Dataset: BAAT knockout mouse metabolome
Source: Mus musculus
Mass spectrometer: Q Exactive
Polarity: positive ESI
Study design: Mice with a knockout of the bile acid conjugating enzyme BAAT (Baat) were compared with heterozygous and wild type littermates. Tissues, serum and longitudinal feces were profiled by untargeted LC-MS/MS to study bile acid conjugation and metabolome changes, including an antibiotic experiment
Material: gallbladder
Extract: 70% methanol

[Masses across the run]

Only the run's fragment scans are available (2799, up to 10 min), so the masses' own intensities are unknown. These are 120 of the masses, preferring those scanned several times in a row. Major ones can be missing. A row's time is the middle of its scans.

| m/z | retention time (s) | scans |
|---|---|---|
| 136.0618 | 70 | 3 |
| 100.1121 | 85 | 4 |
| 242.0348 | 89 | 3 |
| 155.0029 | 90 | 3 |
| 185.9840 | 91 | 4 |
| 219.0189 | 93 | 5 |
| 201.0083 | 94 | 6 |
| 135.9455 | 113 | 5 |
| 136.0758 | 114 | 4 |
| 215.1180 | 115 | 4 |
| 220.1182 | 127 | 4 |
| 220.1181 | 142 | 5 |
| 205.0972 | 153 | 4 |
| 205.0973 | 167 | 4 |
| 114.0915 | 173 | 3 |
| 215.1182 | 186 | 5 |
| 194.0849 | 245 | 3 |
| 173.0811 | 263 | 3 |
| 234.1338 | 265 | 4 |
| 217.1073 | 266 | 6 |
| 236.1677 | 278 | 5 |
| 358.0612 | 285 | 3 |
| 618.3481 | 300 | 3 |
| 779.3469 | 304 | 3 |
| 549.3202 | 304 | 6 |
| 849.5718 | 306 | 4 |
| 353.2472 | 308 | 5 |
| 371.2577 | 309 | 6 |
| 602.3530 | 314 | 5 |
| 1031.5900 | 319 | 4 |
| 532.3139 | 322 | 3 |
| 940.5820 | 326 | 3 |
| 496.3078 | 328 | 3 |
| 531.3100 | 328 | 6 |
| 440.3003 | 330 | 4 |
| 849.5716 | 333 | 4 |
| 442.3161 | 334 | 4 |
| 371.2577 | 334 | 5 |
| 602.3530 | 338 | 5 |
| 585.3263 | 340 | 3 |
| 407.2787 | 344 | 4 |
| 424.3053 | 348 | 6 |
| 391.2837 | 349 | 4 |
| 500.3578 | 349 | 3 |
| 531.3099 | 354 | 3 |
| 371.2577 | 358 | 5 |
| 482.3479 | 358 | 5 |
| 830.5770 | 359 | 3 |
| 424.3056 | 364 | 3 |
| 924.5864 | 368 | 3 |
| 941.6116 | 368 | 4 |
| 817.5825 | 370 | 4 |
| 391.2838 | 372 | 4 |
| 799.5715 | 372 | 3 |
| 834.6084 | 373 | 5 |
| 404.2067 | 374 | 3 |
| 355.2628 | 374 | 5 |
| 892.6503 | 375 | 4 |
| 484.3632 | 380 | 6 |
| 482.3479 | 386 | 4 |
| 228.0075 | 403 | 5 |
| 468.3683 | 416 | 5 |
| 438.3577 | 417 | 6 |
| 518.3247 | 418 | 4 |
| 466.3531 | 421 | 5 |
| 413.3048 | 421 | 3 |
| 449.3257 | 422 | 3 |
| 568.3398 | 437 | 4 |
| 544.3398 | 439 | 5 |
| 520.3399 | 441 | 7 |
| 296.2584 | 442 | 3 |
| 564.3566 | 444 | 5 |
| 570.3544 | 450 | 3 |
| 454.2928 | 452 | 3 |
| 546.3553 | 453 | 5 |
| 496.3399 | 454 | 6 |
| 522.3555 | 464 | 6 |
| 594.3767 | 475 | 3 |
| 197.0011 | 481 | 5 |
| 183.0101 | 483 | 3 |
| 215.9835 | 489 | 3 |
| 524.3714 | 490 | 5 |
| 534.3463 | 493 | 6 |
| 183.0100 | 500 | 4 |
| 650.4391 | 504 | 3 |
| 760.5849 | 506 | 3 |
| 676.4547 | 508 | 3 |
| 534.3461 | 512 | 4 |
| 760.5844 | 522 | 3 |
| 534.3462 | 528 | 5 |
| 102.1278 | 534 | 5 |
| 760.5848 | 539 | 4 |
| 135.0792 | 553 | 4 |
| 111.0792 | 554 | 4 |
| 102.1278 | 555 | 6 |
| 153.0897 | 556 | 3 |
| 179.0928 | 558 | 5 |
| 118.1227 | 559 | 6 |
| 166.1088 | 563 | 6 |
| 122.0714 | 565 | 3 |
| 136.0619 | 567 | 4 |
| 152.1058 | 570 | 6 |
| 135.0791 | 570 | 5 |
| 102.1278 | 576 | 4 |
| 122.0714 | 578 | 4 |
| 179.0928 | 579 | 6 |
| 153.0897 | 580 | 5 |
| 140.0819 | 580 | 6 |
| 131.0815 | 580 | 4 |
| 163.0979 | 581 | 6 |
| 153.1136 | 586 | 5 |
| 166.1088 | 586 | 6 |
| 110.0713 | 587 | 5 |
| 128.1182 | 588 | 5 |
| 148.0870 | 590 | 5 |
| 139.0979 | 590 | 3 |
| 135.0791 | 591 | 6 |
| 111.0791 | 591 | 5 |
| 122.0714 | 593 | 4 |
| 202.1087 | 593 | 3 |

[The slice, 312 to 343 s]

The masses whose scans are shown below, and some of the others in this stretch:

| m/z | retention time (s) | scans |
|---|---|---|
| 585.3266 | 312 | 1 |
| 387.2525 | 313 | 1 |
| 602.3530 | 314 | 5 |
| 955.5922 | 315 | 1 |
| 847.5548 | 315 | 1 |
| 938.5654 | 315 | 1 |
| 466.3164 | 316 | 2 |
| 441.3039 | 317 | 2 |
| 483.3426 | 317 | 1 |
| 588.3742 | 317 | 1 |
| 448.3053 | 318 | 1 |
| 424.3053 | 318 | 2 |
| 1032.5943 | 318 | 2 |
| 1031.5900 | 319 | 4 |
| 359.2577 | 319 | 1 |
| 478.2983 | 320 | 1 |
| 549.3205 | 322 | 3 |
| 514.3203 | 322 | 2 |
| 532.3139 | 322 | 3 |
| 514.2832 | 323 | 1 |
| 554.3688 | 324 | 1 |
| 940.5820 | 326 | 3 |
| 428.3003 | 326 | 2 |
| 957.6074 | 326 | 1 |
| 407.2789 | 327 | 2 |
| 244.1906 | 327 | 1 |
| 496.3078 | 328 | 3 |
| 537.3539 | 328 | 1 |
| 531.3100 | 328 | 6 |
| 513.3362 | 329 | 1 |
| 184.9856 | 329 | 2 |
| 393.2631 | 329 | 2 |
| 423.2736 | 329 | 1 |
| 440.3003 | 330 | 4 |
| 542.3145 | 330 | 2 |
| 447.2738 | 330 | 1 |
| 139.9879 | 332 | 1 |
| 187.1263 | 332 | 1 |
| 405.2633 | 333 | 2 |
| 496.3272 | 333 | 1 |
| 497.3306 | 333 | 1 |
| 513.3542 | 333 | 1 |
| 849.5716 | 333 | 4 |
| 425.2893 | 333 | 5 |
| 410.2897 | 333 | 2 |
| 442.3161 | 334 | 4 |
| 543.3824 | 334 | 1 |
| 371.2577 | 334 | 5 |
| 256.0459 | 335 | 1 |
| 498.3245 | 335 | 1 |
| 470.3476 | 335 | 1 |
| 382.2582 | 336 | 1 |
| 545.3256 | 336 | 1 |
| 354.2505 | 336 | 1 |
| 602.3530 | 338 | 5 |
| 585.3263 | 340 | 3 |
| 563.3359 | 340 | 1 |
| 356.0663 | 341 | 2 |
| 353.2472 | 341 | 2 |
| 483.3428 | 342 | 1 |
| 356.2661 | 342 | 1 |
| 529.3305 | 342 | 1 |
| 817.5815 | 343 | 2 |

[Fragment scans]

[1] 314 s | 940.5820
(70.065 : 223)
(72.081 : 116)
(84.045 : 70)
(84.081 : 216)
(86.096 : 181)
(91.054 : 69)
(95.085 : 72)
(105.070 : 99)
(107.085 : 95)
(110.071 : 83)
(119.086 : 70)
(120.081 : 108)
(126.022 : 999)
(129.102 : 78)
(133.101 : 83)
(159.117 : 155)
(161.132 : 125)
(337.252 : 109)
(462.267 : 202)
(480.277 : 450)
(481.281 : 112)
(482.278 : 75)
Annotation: Low-mass fragments fit 161.132 C12H17+, 159.117 C12H15+, 133.101 C10H13+, 129.102 C6H13N2O+, 120.081 C8H10N+, 119.086 C9H11+, 110.071 C5H8N3+, 107.085 C8H11+, 105.070 C8H9+, 95.085 C7H11+, 91.054 C7H7+, 86.096 C5H12N+, 84.081 C5H10N+, 84.045 C4H6NO+, 72.081 C4H10N+, 70.065 C4H8N+. Often a marker: 86.096 (leucine or isoleucine immonium), 84.081 (lysine or pipecolate immonium), 70.065 (proline immonium); isomers are possible.

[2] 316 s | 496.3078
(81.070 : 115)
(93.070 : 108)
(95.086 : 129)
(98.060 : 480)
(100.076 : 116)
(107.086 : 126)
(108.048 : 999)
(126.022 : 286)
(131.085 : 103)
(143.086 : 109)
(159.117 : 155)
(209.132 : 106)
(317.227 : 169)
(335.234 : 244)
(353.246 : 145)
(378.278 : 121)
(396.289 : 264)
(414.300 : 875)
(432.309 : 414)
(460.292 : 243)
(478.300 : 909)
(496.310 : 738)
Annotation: C27H46NO5S+; most likely C27H45NO5S as [M+H]+. No structure assigned. Confidence 0.86. Class: Steroids and steroid derivatives.
Peak assignments:
  81.070: C6H9+
  93.070: C7H9+
  95.086: C7H11+
  98.060: C5H8NO+
  100.076: C5H10NO+
  107.086: C8H11+
  108.048: C3H10NOS+
  126.022: C2H8NO3S+
  131.085: C10H11+
  143.086: C11H11+
  159.117: C12H15+
  209.132: C16H17+
  317.227: C24H29+
  378.278: C26H36NO+
  396.289: C26H38NO2+
  414.300: C26H40NO3+
  478.300: C27H44NO4S+ (loss of H2O)
  496.310: precursor

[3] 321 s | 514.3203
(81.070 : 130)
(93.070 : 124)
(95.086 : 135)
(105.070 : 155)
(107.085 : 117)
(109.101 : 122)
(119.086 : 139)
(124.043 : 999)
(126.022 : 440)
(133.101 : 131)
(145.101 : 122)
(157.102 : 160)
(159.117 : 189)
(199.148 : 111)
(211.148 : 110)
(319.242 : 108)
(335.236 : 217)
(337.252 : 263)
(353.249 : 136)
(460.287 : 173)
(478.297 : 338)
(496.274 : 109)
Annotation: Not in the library, but it fragments like taurohyocholic acid (CC(CCC(=O)NCCS(=O)(=O)O)C1CCC2C3C(O)C(O)C4CC(O)CCC4(C)C3CCC12C) offset by -1.9793 = +CH2 -O. So [M+H]+ of C27H47NO6S. The link is tentative.
Peak assignments:
  81.070: C6H9+
  93.070: C7H9+
  95.086: C7H11+
  105.070: C8H9+
  107.085: C8H11+
  109.101: C8H13+
  119.086: C9H11+
  124.043: C3H10NO2S+
  126.022: C2H8NO3S+
  133.101: C10H13+
  145.101: C11H13+
  157.102: C12H13+
  159.117: C12H15+
  199.148: C15H19+
  211.148: C16H19+
  319.242: C24H31+
  337.252: C24H33O+

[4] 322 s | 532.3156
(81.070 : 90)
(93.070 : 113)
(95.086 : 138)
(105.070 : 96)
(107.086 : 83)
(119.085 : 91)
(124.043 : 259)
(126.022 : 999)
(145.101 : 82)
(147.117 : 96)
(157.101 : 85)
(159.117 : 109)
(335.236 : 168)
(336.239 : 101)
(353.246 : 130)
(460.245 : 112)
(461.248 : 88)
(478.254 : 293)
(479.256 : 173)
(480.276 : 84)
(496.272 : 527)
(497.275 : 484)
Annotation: C26H47N2O7S+; most likely C26H43NO7S as [M+NH4]+. No structure assigned. What was isolated is the M+1 isotope of that ion. Confidence 0.75.

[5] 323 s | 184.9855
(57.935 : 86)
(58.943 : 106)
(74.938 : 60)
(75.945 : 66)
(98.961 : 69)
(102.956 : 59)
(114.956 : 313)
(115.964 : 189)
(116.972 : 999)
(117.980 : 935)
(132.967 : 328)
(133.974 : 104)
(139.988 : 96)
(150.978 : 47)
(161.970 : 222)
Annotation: Likely inorganic or metal-containing ion. Confidence 0.80.

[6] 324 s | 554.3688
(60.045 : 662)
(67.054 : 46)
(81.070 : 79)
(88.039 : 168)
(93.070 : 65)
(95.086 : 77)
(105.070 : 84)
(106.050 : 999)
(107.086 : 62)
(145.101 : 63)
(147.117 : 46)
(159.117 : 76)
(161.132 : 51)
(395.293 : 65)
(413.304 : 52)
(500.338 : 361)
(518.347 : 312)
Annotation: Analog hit: Ser-aMCA | CC(CCC(=O)NC(CO)C(=O)O)C1CCC2C3C(O)C(O)C4CC(O)CCC4(C)C3CCC12C | [M+H]+ | delta +58.0419 | +C3H6O. Likely C30H51NO8, observed as [M+H]+. The formula is firmer than the structure.
Peak assignments:
  81.070: C6H9+
  88.039: C3H6NO2+
  93.070: C7H9+
  95.086: C7H11+
  105.070: C8H9+
  106.050: C3H8NO3+
  107.086: C8H11+
  145.101: C11H13+
  147.117: C11H15+
  159.117: C12H15+
  161.132: C12H17+
  395.293: C27H39O2+
  413.304: C27H41O3+
  500.338: C30H46NO5+ (loss of 3 H2O)
  518.347: C30H48NO6+ (loss of 2 H2O)

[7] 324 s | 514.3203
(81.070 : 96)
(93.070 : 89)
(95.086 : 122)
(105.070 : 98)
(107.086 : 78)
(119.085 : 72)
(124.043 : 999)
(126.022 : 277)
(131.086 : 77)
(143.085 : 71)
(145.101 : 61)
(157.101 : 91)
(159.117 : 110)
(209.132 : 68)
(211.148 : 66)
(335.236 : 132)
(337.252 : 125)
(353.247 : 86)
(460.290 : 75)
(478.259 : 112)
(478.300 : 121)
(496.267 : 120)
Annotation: Ion formula probably C27H48NO6S+. Confidence 0.66.
Possible structures for C27H47NO6S [M+H]+ (probability):
  CC(CCC(=O)NCCS(C)(=O)=O)C1CCC2C3C(O)C(O)C4CC(O)CCC4(C)C3CCC12C (in silico), p=12%
  none of these, p=88%
Peak assignments:
  81.070: C6H9+
  93.070: C7H9+
  95.086: C7H11+
  105.070: C8H9+
  107.086: C8H11+
  119.085: C9H11+
  124.043: C3H10NO2S+
  126.022: C2H8NO3S+
  131.086: C10H11+
  143.085: C11H11+
  145.101: C11H13+
  157.101: C12H13+
  159.117: C12H15+
  209.132: C16H17+
  211.148: C16H19+
  335.236: C24H31O+
  337.252: C24H33O+
  353.247: C24H33O2+
  478.300: C27H44NO4S+ (loss of 2 H2O)

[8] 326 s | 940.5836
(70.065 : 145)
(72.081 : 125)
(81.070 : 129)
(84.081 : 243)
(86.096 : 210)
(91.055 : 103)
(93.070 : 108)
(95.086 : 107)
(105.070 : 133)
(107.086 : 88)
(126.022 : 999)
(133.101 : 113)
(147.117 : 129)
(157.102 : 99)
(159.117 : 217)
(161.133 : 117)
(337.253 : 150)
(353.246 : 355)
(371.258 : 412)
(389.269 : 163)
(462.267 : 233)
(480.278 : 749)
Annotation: Low-mass fragments fit 159.117 C12H15+, 157.102 C12H13+, 147.117 C11H15+, 133.101 C10H13+, 107.086 C8H11+, 105.070 C8H9+, 95.086 C7H11+, 93.070 C7H9+, 91.055 C7H7+, 86.096 C5H12N+, 84.081 C5H10N+, 81.070 C6H9+, 72.081 C4H10N+, 70.065 C4H8N+. Often a marker: 86.096 (leucine or isoleucine immonium), 84.081 (lysine or pipecolate immonium); isomers are possible.

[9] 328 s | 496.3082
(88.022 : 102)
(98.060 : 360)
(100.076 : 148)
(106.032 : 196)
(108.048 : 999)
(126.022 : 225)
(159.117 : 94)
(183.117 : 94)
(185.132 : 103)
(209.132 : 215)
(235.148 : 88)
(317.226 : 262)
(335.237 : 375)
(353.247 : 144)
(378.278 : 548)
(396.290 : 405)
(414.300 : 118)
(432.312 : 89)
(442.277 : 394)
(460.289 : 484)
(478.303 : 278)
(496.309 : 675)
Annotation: C27H46NO5S+; most likely C27H45NO5S as [M+H]+. No structure assigned. Confidence 0.85.
Peak assignments:
  88.022: C3H6NS+
  98.060: C5H8NO+
  100.076: C5H10NO+
  106.032: C3H8NOS+
  108.048: C3H10NOS+
  126.022: C2H8NO3S+
  159.117: C12H15+
  183.117: C14H15+
  185.132: C14H17+
  209.132: C16H17+
  235.148: C18H19+
  317.226: C24H29+
  335.237: C24H31O+
  353.247: C24H33O2+
  378.278: C26H36NO+
  396.290: C26H38NO2+
  414.300: C26H40NO3+
  432.312: C26H42NO4+ (loss of CH4OS)
  442.277: C27H40NO2S+ (loss of 3 H2O)
  460.289: C27H42NO3S+ (loss of 2 H2O)
  496.309: precursor

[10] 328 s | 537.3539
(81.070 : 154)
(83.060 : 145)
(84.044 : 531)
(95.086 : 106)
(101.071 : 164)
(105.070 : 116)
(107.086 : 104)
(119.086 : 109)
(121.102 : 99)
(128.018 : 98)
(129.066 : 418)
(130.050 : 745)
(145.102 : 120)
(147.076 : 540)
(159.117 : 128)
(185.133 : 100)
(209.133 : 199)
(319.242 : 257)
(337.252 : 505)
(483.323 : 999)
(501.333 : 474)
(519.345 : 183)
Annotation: C29H49N2O7+; most likely C29H48N2O7 as [M+H]+. No structure assigned. Confidence 0.97. Class: Steroids and steroid derivatives.
Possible structures for C29H48N2O7 [M+H]+ (probability):
  Gln-CA, CC(CCC(=O)NC(CCC(N)=O)C(=O)O)C1CCC2C3C(O)CC4CC(O)CCC4(C)C3CC(O)C12C, p=22%
  CC(CCC(=O)C(N)(CCC(N)=O)C(=O)O)C1CCC2C3C(O)CC4CC(O)CCC4(C)C3CC(O)C12C, p=4%
  none of these, p=74%
Peak assignments:
  81.070: C6H9+
  83.060: C4H7N2+
  84.044: C4H6NO+
  95.086: C7H11+
  101.071: C4H9N2O+
  105.070: C8H9+
  107.086: C8H11+
  119.086: C9H11+
  121.102: C9H13+
  128.018: CH6NO6+
  129.066: C5H9N2O2+
  130.050: C5H8NO3+
  145.102: C11H13+
  147.076: C5H11N2O3+
  159.117: C12H15+
  185.133: C14H17+
  209.133: C16H17+
  483.323: C29H43N2O4+ (loss of 3 H2O)
  501.333: C29H45N2O5+ (loss of 2 H2O)
  519.345: C29H47N2O6+ (loss of H2O)

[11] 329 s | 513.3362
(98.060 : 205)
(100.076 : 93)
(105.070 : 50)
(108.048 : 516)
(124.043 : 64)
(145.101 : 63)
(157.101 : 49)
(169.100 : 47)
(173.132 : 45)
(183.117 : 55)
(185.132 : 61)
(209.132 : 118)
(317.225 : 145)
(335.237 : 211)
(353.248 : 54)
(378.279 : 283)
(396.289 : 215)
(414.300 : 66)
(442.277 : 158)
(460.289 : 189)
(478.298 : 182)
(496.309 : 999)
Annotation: This mass peaks at the same time as that of scan 2, and together they fit one molecule, C27H45NO5S, as [M+H]+ there and [M+NH4]+ here. [M+NH4]+ of C27H45NO5S, probably CC(CCC(=O)NCCS(C)=O)C1CCC2C3C(=O)CC4CC(O)CCC4(C)C3CC(O)C12C. Confidence 0.72.
Possible structures for C27H45NO5S [M+NH4]+ (probability):
  CC(CCC(=O)NCCS(C)=O)C1CCC2C3C(=O)CC4CC(O)CCC4(C)C3CC(O)C12C, p=72%
  none of these, p=28%
Peak assignments:
  98.060: C5H8NO+
  100.076: C5H10NO+
  105.070: C8H9+
  108.048: C3H10NOS+
  124.043: C3H10NO2S+
  145.101: C11H13+
  157.101: C12H13+
  169.100: C13H13+
  173.132: C13H17+
  183.117: C14H15+
  185.132: C14H17+
  378.279: C26H36NO+
  396.289: C26H38NO2+
  414.300: C26H40NO3+
  442.277: C27H40NO2S+
  460.289: C27H42NO3S+ (loss of 2 H2O + NH3)
  478.298: C27H44NO4S+ (loss of H2O + NH3)
  496.309: C27H46NO5S+ (loss of NH3)

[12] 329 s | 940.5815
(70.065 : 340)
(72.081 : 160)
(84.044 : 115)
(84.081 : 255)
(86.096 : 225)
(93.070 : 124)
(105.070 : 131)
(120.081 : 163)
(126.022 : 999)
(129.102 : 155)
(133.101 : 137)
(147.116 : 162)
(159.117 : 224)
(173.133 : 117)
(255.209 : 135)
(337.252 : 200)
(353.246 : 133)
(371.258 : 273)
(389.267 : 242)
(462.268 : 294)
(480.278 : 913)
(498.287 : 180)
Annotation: Low-mass fragments fit 173.133 C13H17+, 159.117 C12H15+, 147.116 C11H15+, 133.101 C10H13+, 129.102 C6H13N2O+, 120.081 C8H10N+, 105.070 C8H9+, 93.070 C7H9+, 86.096 C5H12N+, 84.081 C5H10N+, 84.044 C4H6NO+, 72.081 C4H10N+, 70.065 C4H8N+. Often a marker: 120.081 (phenylalanine immonium), 86.096 (leucine or isoleucine immonium), 84.081 (lysine or pipecolate immonium); isomers are possible.

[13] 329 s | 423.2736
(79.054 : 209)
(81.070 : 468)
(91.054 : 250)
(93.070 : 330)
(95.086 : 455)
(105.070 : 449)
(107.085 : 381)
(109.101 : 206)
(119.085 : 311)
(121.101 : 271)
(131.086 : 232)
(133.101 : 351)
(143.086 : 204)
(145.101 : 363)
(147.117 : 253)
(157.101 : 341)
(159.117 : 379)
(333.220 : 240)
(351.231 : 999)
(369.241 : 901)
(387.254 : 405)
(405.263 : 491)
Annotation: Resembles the [M+H]+ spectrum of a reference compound (CC(CCC(=O)O)C1CCC2C3C(=O)C(O)C4CC(O)CCC4(C)C3CCC12C, m/z 407.2792); the precursor differs by +O. That gives C24H38O6 ([M+H]+). Treat the relationship as a lead only.
Peak assignments:
  81.070: C6H9+
  93.070: C7H9+
  95.086: C7H11+
  105.070: C8H9+
  107.085: C8H11+
  109.101: C8H13+
  119.085: C9H11+
  121.101: C9H13+
  131.086: C10H11+
  133.101: C10H13+
  143.086: C11H11+
  145.101: C11H13+
  147.117: C11H15+
  157.101: C12H13+
  159.117: C12H15+
  333.220: C24H29O+
  351.231: C24H31O2+
  369.241: C24H33O3+ (loss of 3 H2O)
  387.254: C24H35O4+ (loss of 2 H2O)
  405.263: C24H37O5+ (loss of H2O)

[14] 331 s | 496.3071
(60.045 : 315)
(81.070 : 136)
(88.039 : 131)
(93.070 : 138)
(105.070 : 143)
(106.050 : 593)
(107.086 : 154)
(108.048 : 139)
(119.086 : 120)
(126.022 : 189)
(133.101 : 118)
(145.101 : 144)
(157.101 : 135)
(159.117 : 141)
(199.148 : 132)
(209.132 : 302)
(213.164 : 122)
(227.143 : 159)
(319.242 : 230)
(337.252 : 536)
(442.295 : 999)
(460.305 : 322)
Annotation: Appears at about the same time as scan 11, and together they fit one molecule, C27H45NO5S, as [M+NH4]+ there and [M+H]+ here. That would make the ion C27H46NO5S+.
Peak assignments:
  60.045: C2H6NO+
  81.070: C6H9+
  88.039: C3H6NO2+
  93.070: C7H9+
  105.070: C8H9+
  106.050: C3H8NO3+
  107.086: C8H11+
  108.048: C3H10NOS+
  119.086: C9H11+
  126.022: C2H8NO3S+
  133.101: C10H13+
  145.101: C11H13+
  157.101: C12H13+
  159.117: C12H15+
  199.148: C15H19+
  209.132: C16H17+
  213.164: C16H21+
  227.143: C16H19O+
  319.242: C24H31+
  337.252: C24H33O+
  442.295: C27H40NO4+
  460.305: C27H42NO5+

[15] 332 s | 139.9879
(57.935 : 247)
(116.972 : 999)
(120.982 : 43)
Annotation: Likely inorganic or metal-containing ion. Confidence 0.65.

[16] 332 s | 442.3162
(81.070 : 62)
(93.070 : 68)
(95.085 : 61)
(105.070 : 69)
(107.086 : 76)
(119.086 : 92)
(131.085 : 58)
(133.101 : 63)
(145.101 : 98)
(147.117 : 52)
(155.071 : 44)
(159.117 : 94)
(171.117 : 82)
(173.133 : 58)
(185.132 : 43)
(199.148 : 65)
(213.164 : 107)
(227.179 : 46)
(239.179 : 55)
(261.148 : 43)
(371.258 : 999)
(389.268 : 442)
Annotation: [M+NH4]+ of C24H40O6; a weak lead is alpha-Phocaecholic acid, CC(CC(O)C(=O)O)C1CCC2C3C(O)CC4CC(O)CCC4(C)C3CC(O)C12C or something close to it. Confidence 0.52.
Possible structures for C24H40O6 [M+NH4]+ (probability):
  alpha-Phocaecholic acid, CC(CC(O)C(=O)O)C1CCC2C3C(O)CC4CC(O)CCC4(C)C3CC(O)C12C, p=30%
  CC(CC(O)C(=O)O)C1CC(O)C2C3C(O)CC4CC(O)CCC4(C)C3CCC12C, p=11%
  1b,3a,7b-Trihydroxy-5b-cholanoic acid, CC12CCC3C(C(O)CC4CC(O)CC(O)C43C)C1CCC2C(O)CCCC(=O)O, p=8%
  CC(CCC(=O)O)C1CCC2C3C(O)CC4CC(O)CCC4(CO)C3CC(O)C12C, p=4%
  CC(CCC(=O)O)C1(O)CCC2C3C(O)CC4CC(O)CCC4(C)C3CC(O)C21C, p=3%
  none of these, p=44%
Peak assignments:
  81.070: C6H9+
  93.070: C7H9+
  95.085: C7H11+
  105.070: C8H9+
  107.086: C8H11+
  119.086: C9H11+
  131.085: C10H11+
  133.101: C10H13+
  145.101: C11H13+
  147.117: C11H15+
  155.071: C8H11O3+
  159.117: C12H15+
  171.117: C13H15+
  173.133: C13H17+
  185.132: C14H17+
  199.148: C15H19+
  213.164: C16H21+
  227.179: C17H23+
  239.179: C18H23+
  371.258: C24H35O3+
  389.268: C24H37O4+ (loss of 2 H2O + NH3)

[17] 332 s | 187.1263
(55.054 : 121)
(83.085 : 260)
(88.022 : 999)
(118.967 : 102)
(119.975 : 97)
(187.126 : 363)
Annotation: [M+H]+ of C9H18N2S, probably 3-cyclohexyl-1,1-dimethylthiourea, CN(C)C(=S)NC1CCCCC1. Confidence 0.74.
Possible structures for C9H18N2S [M+H]+ (probability):
  3-cyclohexyl-1,1-dimethylthiourea, CN(C)C(=S)NC1CCCCC1, p=74%
  none of these, p=26%
Peak assignments:
  55.054: C4H7+ (loss of C5H12N2S)
  83.085: C6H11+ (piece *C1CCCCC1)
  88.022: C3H6NS+ (loss of C6H13N)
  187.126: precursor

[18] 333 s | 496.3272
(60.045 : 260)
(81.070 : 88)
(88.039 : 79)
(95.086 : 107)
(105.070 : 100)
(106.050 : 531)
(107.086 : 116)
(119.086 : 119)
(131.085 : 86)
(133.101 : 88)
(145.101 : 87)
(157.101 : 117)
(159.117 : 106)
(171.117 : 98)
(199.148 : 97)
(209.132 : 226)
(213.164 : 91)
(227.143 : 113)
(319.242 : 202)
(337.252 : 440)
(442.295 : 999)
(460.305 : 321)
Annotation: Ser-CA, C27H45NO7, [M+H]+, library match (level 2). SMILES CC(CCC(=O)NC(CO)C(=O)O)C1CCC2C3C(O)CC4CC(O)CCC4(C)C3CC(O)C12C.
Peak assignments:
  81.070: C6H9+
  88.039: C3H6NO2+
  95.086: C7H11+
  105.070: C8H9+
  106.050: C3H8NO3+
  107.086: C8H11+
  119.086: C9H11+
  131.085: C10H11+
  133.101: C10H13+
  145.101: C11H13+
  157.101: C12H13+
  159.117: C12H15+
  171.117: C13H15+
  199.148: C15H19+
  209.132: C16H17+
  213.164: C16H21+
  227.143: C16H19O+
  319.242: C24H31+
  337.252: C24H33O+
  442.295: C27H40NO4+ (loss of 3 H2O)
  460.305: C27H42NO5+ (loss of 2 H2O)

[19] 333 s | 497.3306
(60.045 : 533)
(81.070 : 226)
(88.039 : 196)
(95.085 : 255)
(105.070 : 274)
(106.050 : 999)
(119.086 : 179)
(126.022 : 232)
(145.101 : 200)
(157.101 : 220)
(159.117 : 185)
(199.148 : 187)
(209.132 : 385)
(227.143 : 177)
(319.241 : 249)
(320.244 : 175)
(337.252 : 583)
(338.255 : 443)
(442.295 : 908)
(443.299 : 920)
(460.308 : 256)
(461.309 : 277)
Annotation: [M+H]+ of C27H45NO7; a weak lead is Ser-CA, CC(CCC(=O)NC(CO)C(=O)O)C1CCC2C3C(O)CC4CC(O)CCC4(C)C3CC(O)C12C or something close to it. What was isolated is the M+1 isotope of that ion. Confidence 0.70.

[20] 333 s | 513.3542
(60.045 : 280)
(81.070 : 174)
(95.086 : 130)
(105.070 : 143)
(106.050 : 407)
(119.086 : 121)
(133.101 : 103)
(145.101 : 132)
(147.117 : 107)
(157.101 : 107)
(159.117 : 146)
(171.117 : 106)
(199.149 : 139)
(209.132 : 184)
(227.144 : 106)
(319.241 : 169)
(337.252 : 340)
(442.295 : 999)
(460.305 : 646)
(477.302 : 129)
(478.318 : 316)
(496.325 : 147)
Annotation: Elutes with scan 18, and together they fit one molecule, C27H45NO7, as [M+H]+ there and [M+NH4]+ here. [M+NH4]+ of C27H45NO7, probably Ser-CA, CC(CCC(=O)NC(CO)C(=O)O)C1CCC2C3C(O)CC4CC(O)CCC4(C)C3CC(O)C12C. Confidence 0.72.
Possible structures for C27H45NO7 [M+NH4]+ (probability):
  Ser-CA, CC(CCC(=O)NC(CO)C(=O)O)C1CCC2C3C(O)CC4CC(O)CCC4(C)C3CC(O)C12C, p=72%
  none of these, p=28%
Peak assignments:
  60.045: C2H6NO+
  81.070: C6H9+
  95.086: C7H11+
  105.070: C8H9+
  106.050: C3H8NO3+
  119.086: C9H11+
  133.101: C10H13+
  145.101: C11H13+
  147.117: C11H15+
  157.101: C12H13+
  159.117: C12H15+
  171.117: C13H15+
  199.149: C15H19+
  209.132: C16H17+
  227.144: C16H19O+
  319.241: C24H31+
  337.252: C24H33O+
  442.295: C27H40NO4+
  460.305: C27H42NO5+ (loss of 2 H2O + NH3)
  478.318: C27H44NO6+ (loss of H2O + NH3)
  496.325: C27H46NO7+ (loss of NH3)

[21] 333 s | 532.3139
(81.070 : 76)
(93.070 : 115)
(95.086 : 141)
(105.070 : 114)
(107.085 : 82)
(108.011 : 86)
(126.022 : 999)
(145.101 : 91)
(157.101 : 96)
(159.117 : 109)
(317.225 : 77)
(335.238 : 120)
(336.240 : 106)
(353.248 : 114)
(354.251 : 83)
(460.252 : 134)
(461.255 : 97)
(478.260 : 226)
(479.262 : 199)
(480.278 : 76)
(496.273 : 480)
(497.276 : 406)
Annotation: C26H47N2O7S+; most likely C26H43NO7S as [M+NH4]+. No structure assigned. What was isolated is the M+1 isotope of that ion. Confidence 0.88.

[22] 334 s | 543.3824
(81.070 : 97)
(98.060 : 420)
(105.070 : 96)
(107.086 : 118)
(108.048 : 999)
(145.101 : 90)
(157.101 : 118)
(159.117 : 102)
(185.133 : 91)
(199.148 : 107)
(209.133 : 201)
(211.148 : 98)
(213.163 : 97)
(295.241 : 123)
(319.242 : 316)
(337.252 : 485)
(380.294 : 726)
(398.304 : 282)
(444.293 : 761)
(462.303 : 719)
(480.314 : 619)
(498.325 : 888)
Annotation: C29H55N2O5S+; most likely C29H51NO5S as [M+NH4]+. No structure assigned. Confidence 0.71. Class: Steroids and steroid derivatives.
Peak assignments:
  81.070: C6H9+
  98.060: C5H8NO+
  105.070: C8H9+
  107.086: C8H11+
  108.048: C3H10NOS+
  145.101: C11H13+
  157.101: C12H13+
  159.117: C12H15+
  185.133: C14H17+
  199.148: C15H19+
  211.148: C16H19+
  213.163: C16H21+
  295.241: C22H31+
  319.242: C16H35N2O2S+
  337.252: C16H37N2O3S+
  380.294: C26H38NO+
  398.304: C26H40NO2+
  444.293: C27H42NO2S+
  462.303: C27H44NO3S+
  480.314: C27H46NO4S+
  498.325: C27H48NO5S+ (loss of C2H7N)

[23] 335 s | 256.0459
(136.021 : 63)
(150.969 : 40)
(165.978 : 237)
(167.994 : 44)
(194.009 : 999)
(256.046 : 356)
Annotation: [M+H]+ of C11H13NO2S2, probably 2-[2-(1,3-benzothiazol-2-ylsulfanyl)ethoxy]ethanol, OCCOCCSc1nc2ccccc2s1. Confidence 0.79.
Possible structures for C11H13NO2S2 [M+H]+ (probability):
  2-[2-(1,3-benzothiazol-2-ylsulfanyl)ethoxy]ethanol, OCCOCCSc1nc2ccccc2s1, p=79%
  none of these, p=21%
Peak assignments:
  136.021: C7H6NS+ (piece *c1nc2ccccc2s1)
  165.978: C7H4NS2+ (piece *Sc1nc2ccccc2s1)
  167.994: C7H6NS2+ (piece *Sc1nc2ccccc2s1)
  194.009: C9H8NS2+ (piece *CCSc1nc2ccccc2s1)
  256.046: precursor

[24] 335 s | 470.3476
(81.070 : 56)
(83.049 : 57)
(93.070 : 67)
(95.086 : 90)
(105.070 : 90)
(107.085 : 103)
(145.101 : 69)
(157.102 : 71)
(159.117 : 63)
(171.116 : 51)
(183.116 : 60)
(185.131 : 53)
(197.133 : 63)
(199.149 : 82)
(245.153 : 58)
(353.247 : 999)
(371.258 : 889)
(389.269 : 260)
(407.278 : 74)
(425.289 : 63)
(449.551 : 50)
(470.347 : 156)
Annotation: C26H48NO6+; most likely C26H44O6 as [M+NH4]+. No structure assigned. Confidence 0.72.
Peak assignments:
  81.070: C6H9+
  83.049: C5H7O+
  93.070: C7H9+
  95.086: C7H11+
  105.070: C8H9+
  107.085: C8H11+
  145.101: C11H13+
  157.102: C12H13+
  159.117: C12H15+
  171.116: C13H15+
  183.116: C14H15+
  197.133: C15H17+
  199.149: C15H19+
  245.153: C16H21O2+
  353.247: C24H33O2+
  371.258: C24H35O3+
  389.269: C24H37O4+
  407.278: C24H39O5+
  425.289: C24H41O6+ (loss of C2H7N)
  470.347: precursor

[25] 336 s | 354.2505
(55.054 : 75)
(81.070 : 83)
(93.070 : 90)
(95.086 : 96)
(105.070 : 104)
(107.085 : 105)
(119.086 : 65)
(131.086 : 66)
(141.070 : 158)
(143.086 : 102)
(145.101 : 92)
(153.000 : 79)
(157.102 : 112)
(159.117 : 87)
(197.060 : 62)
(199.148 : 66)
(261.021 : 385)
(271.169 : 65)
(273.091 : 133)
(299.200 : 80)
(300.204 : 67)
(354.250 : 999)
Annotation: Ion formula probably C24H33O2+. What was isolated is the M+1 isotope of that ion. Confidence 0.79.

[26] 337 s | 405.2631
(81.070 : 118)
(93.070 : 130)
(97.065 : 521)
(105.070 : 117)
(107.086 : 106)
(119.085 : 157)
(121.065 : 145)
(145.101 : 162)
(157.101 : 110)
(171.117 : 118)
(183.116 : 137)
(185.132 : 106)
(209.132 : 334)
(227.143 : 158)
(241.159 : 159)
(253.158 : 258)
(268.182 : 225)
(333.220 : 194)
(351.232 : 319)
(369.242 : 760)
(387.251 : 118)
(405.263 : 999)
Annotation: Appears at about the same time as scan 13, and together they fit one molecule, C24H38O6, as [M+H]+ there and [M+H-H2O]+ here. From this scan alone: [M+H]+ of C24H36O5; a weak lead is 7alpha,12alpha-dihydroxy-3-oxochol-4-en-24-oate, CC(CCC(=O)O)C1CCC2C3C(O)CC4=CC(=O)CCC4(C)C3CC(O)C12C or something close to it. Confidence 0.51.
Possible structures for C24H36O5 [M+H]+ (probability):
  7alpha,12alpha-dihydroxy-3-oxochol-4-en-24-oate, CC(CCC(=O)O)C1CCC2C3C(O)CC4=CC(=O)CCC4(C)C3CC(O)C12C, p=36%
  3alpha,12alpha-Dihydroxy-6-oxo-5beta-chol-7-en-24-oic Acid, CC(CCC(=O)O)C1CCC2C3=CC(=O)C4CC(O)CCC4(C)C3CC(O)C21C, p=12%
  none of these, p=52%
Peak assignments:
  81.070: C6H9+
  93.070: C7H9+
  97.065: C6H9O+
  105.070: C8H9+
  107.086: C8H11+
  119.085: C9H11+
  121.065: C8H9O+
  145.101: C11H13+
  157.101: C12H13+
  171.117: C13H15+
  183.116: C14H15+
  185.132: C14H17+
  209.132: C16H17+
  227.143: C16H19O+ (loss of C8H18O4)
  241.159: C17H21O+ (loss of C7H16O4)
  268.182: C19H24O+•
  333.220: C24H29O+
  351.232: C24H31O2+ (loss of 3 H2O)
  369.242: C24H33O3+ (loss of 2 H2O)
  405.263: precursor

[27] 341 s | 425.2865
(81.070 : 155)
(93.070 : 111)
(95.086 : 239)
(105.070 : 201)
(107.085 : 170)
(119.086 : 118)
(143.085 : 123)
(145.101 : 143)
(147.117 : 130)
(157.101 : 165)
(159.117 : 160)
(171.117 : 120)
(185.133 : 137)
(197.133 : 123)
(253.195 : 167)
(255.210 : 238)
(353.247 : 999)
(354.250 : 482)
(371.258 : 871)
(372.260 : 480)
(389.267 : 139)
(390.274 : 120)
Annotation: Comes out with scan 16, and together they fit one molecule, C24H40O6, as [M+NH4]+ there and [M+H]+ here. Without that clue: Ion formula probably C22H42NaO6+. Another ion of the same compound would help confirm this. Confidence 0.56.
Peak assignments:
  81.070: C6H9+
  93.070: C7H9+
  95.086: C7H11+
  105.070: C8H9+
  107.085: C8H11+
  119.086: C9H11+
  143.085: C11H11+
  145.101: C11H13+
  147.117: C11H15+
  157.101: C12H13+
  159.117: C12H15+
  171.117: C13H15+
  185.133: C14H17+
  197.133: C15H17+
  253.195: C19H25+
  255.210: C19H27+

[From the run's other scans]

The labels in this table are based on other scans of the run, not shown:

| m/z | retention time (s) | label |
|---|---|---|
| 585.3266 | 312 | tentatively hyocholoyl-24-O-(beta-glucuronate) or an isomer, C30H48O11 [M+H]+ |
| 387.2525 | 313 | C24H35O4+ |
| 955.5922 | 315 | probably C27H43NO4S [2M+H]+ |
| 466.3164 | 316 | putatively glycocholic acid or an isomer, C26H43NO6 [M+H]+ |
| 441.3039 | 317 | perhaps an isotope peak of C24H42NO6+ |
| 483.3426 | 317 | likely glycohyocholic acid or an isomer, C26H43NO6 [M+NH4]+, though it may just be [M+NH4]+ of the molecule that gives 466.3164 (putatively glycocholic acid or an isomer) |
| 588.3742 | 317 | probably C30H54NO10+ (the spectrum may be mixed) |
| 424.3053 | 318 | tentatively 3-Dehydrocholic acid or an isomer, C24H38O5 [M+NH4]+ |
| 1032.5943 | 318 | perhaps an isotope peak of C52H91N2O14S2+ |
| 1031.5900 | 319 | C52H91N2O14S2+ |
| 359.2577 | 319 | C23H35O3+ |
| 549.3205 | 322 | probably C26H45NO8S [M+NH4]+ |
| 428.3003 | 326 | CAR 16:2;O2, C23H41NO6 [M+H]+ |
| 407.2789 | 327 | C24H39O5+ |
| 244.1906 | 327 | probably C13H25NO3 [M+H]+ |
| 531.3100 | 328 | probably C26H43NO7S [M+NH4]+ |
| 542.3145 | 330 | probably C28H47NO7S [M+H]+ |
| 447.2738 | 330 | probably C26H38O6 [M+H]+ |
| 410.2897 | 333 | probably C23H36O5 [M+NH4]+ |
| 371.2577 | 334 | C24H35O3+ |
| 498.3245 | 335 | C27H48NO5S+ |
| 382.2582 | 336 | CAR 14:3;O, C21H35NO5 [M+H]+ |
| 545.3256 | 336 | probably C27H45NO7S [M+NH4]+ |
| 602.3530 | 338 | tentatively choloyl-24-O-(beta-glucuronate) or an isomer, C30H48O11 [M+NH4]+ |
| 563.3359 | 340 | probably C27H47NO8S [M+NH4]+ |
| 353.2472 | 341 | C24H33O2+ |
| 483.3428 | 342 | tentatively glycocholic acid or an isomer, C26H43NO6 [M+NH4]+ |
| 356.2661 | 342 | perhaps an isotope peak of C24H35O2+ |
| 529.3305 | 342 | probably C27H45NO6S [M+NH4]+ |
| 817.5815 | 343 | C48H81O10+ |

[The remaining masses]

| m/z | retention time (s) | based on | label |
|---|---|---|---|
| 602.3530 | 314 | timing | probably [M+NH4]+ of the molecule that gives 585.3266 (tentatively hyocholoyl-24-O-(beta-glucuronate) or an isomer) |
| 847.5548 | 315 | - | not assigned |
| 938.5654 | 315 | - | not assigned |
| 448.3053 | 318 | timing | probably [M+H-H2O]+ of the molecule that gives 466.3164 (putatively glycocholic acid or an isomer) |
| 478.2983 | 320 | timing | probably [M+H-2H2O]+ of the molecule that gives 514.3203 (C27H47NO6S) |
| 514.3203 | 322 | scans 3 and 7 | probably C27H47NO6S [M+H]+ |
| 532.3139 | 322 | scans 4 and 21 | perhaps an isotope peak of C26H47N2O7S+ |
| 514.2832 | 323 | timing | probably [M+H-H2O]+ of the molecule that gives 549.3205 (C26H45NO8S) |
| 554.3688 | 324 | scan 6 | probably C30H51NO8 [M+H]+ |
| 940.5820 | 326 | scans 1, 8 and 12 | not assigned |
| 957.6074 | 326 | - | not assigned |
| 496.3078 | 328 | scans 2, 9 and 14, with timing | probably [M+H]+ of the molecule that gives 513.3362 (C27H45NO5S) |
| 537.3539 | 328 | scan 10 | probably C29H48N2O7 [M+H]+ |
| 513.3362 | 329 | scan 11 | likely CC(CCC(=O)NCCS(C)=O)C1CCC2C3C(=O)CC4CC(O)CCC4(C)C3CC(O)C12C, C27H45NO5S [M+NH4]+ |
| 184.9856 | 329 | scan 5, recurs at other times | probably an inorganic or metal-containing ion (perhaps background, or a peak's tail) |
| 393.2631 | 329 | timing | probably [M+H]+ of the molecule that gives 410.2897 (C23H36O5) |
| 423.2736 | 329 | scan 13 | probably C24H38O6 [M+H]+ |
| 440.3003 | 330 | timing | probably [M+NH4]+ of the molecule that gives 423.2736 (C24H38O6) |
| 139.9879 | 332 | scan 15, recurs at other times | probably an inorganic or metal-containing ion (perhaps background, or a peak's tail) |
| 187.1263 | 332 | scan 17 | likely 3-cyclohexyl-1,1-dimethylthiourea, C9H18N2S [M+H]+ |
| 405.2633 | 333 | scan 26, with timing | tentatively 7alpha,12alpha-dihydroxy-3-oxochol-4-en-24-oate or an isomer, C24H36O5 [M+H]+, though it may just be [M+H-H2O]+ of the molecule that gives 423.2736 (C24H38O6) |
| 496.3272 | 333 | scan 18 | putatively Ser-CA, C27H45NO7 [M+H]+ |
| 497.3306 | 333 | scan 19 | perhaps an isotope peak of C27H46NO7+ |
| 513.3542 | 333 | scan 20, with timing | probably [M+NH4]+ of the molecule that gives 496.3272 (putatively Ser-CA) |
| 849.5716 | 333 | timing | probably [2M+H]+ of the molecule that gives 442.3161 (tentatively alpha-Phocaecholic acid or an isomer) |
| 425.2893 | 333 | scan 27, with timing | tentatively C22H42NaO6+, though it may just be [M+H]+ of the molecule that gives 442.3161 (tentatively alpha-Phocaecholic acid or an isomer) |
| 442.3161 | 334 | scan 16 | tentatively alpha-Phocaecholic acid or an isomer, C24H40O6 [M+NH4]+ |
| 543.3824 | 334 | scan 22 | probably C29H51NO5S [M+NH4]+ |
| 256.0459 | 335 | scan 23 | likely 2-[2-(1,3-benzothiazol-2-ylsulfanyl)ethoxy]ethanol, C11H13NO2S2 [M+H]+, usually a lab contaminant |
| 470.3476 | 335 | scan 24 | probably C26H44O6 [M+NH4]+ |
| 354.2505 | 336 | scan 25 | perhaps an isotope peak of C24H33O2+ |
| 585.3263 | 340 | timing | probably [M+H]+ of the molecule that gives 602.3530 (tentatively choloyl-24-O-(beta-glucuronate) or an isomer) |
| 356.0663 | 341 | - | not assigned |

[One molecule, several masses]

- At 312 s, 2 masses probably come from one molecule, tentatively hyocholoyl-24-O-(beta-glucuronate) or an isomer (C30H48O11): 585.3266 [M+H]+ and 602.3530 [M+NH4]+.
- At 316 s, 2 masses probably come from one molecule, putatively glycocholic acid or an isomer (C26H43NO6): 466.3164 [M+H]+ and 448.3053 [M+H-H2O]+.
- At 322 s, 2 masses probably come from one molecule, C26H45NO8S: 549.3205 [M+NH4]+ and 514.2832 [M+H-H2O]+.
- At 322 s, 2 masses probably come from one molecule, C27H47NO6S: 514.3203 [M+H]+ and 478.2983 [M+H-2H2O]+.
- At 329 s, 2 masses probably come from one molecule, likely CC(CCC(=O)NCCS(C)=O)C1CCC2C3C(=O)CC4CC(O)CCC4(C)C3CC(O)C12C (C27H45NO5S): 513.3362 [M+NH4]+ and 496.3078 [M+H]+.
- At 329 s, 2 masses probably come from one molecule, C24H38O6: 423.2736 [M+H]+ and 440.3003 [M+NH4]+.
- At 333 s, 2 masses probably come from one molecule, putatively Ser-CA (C27H45NO7): 496.3272 [M+H]+ and 513.3542 [M+NH4]+.
- At 333 s, 2 masses probably come from one molecule, C23H36O5: 410.2897 [M+NH4]+ and 393.2631 [M+H]+.
- At 334 s, 2 masses probably come from one molecule, tentatively alpha-Phocaecholic acid or an isomer (C24H40O6): 442.3161 [M+NH4]+ and 849.5716 [2M+H]+.
- At 338 s, 2 masses probably come from one molecule, tentatively choloyl-24-O-(beta-glucuronate) or an isomer (C30H48O11): 602.3530 [M+NH4]+ and 585.3263 [M+H]+.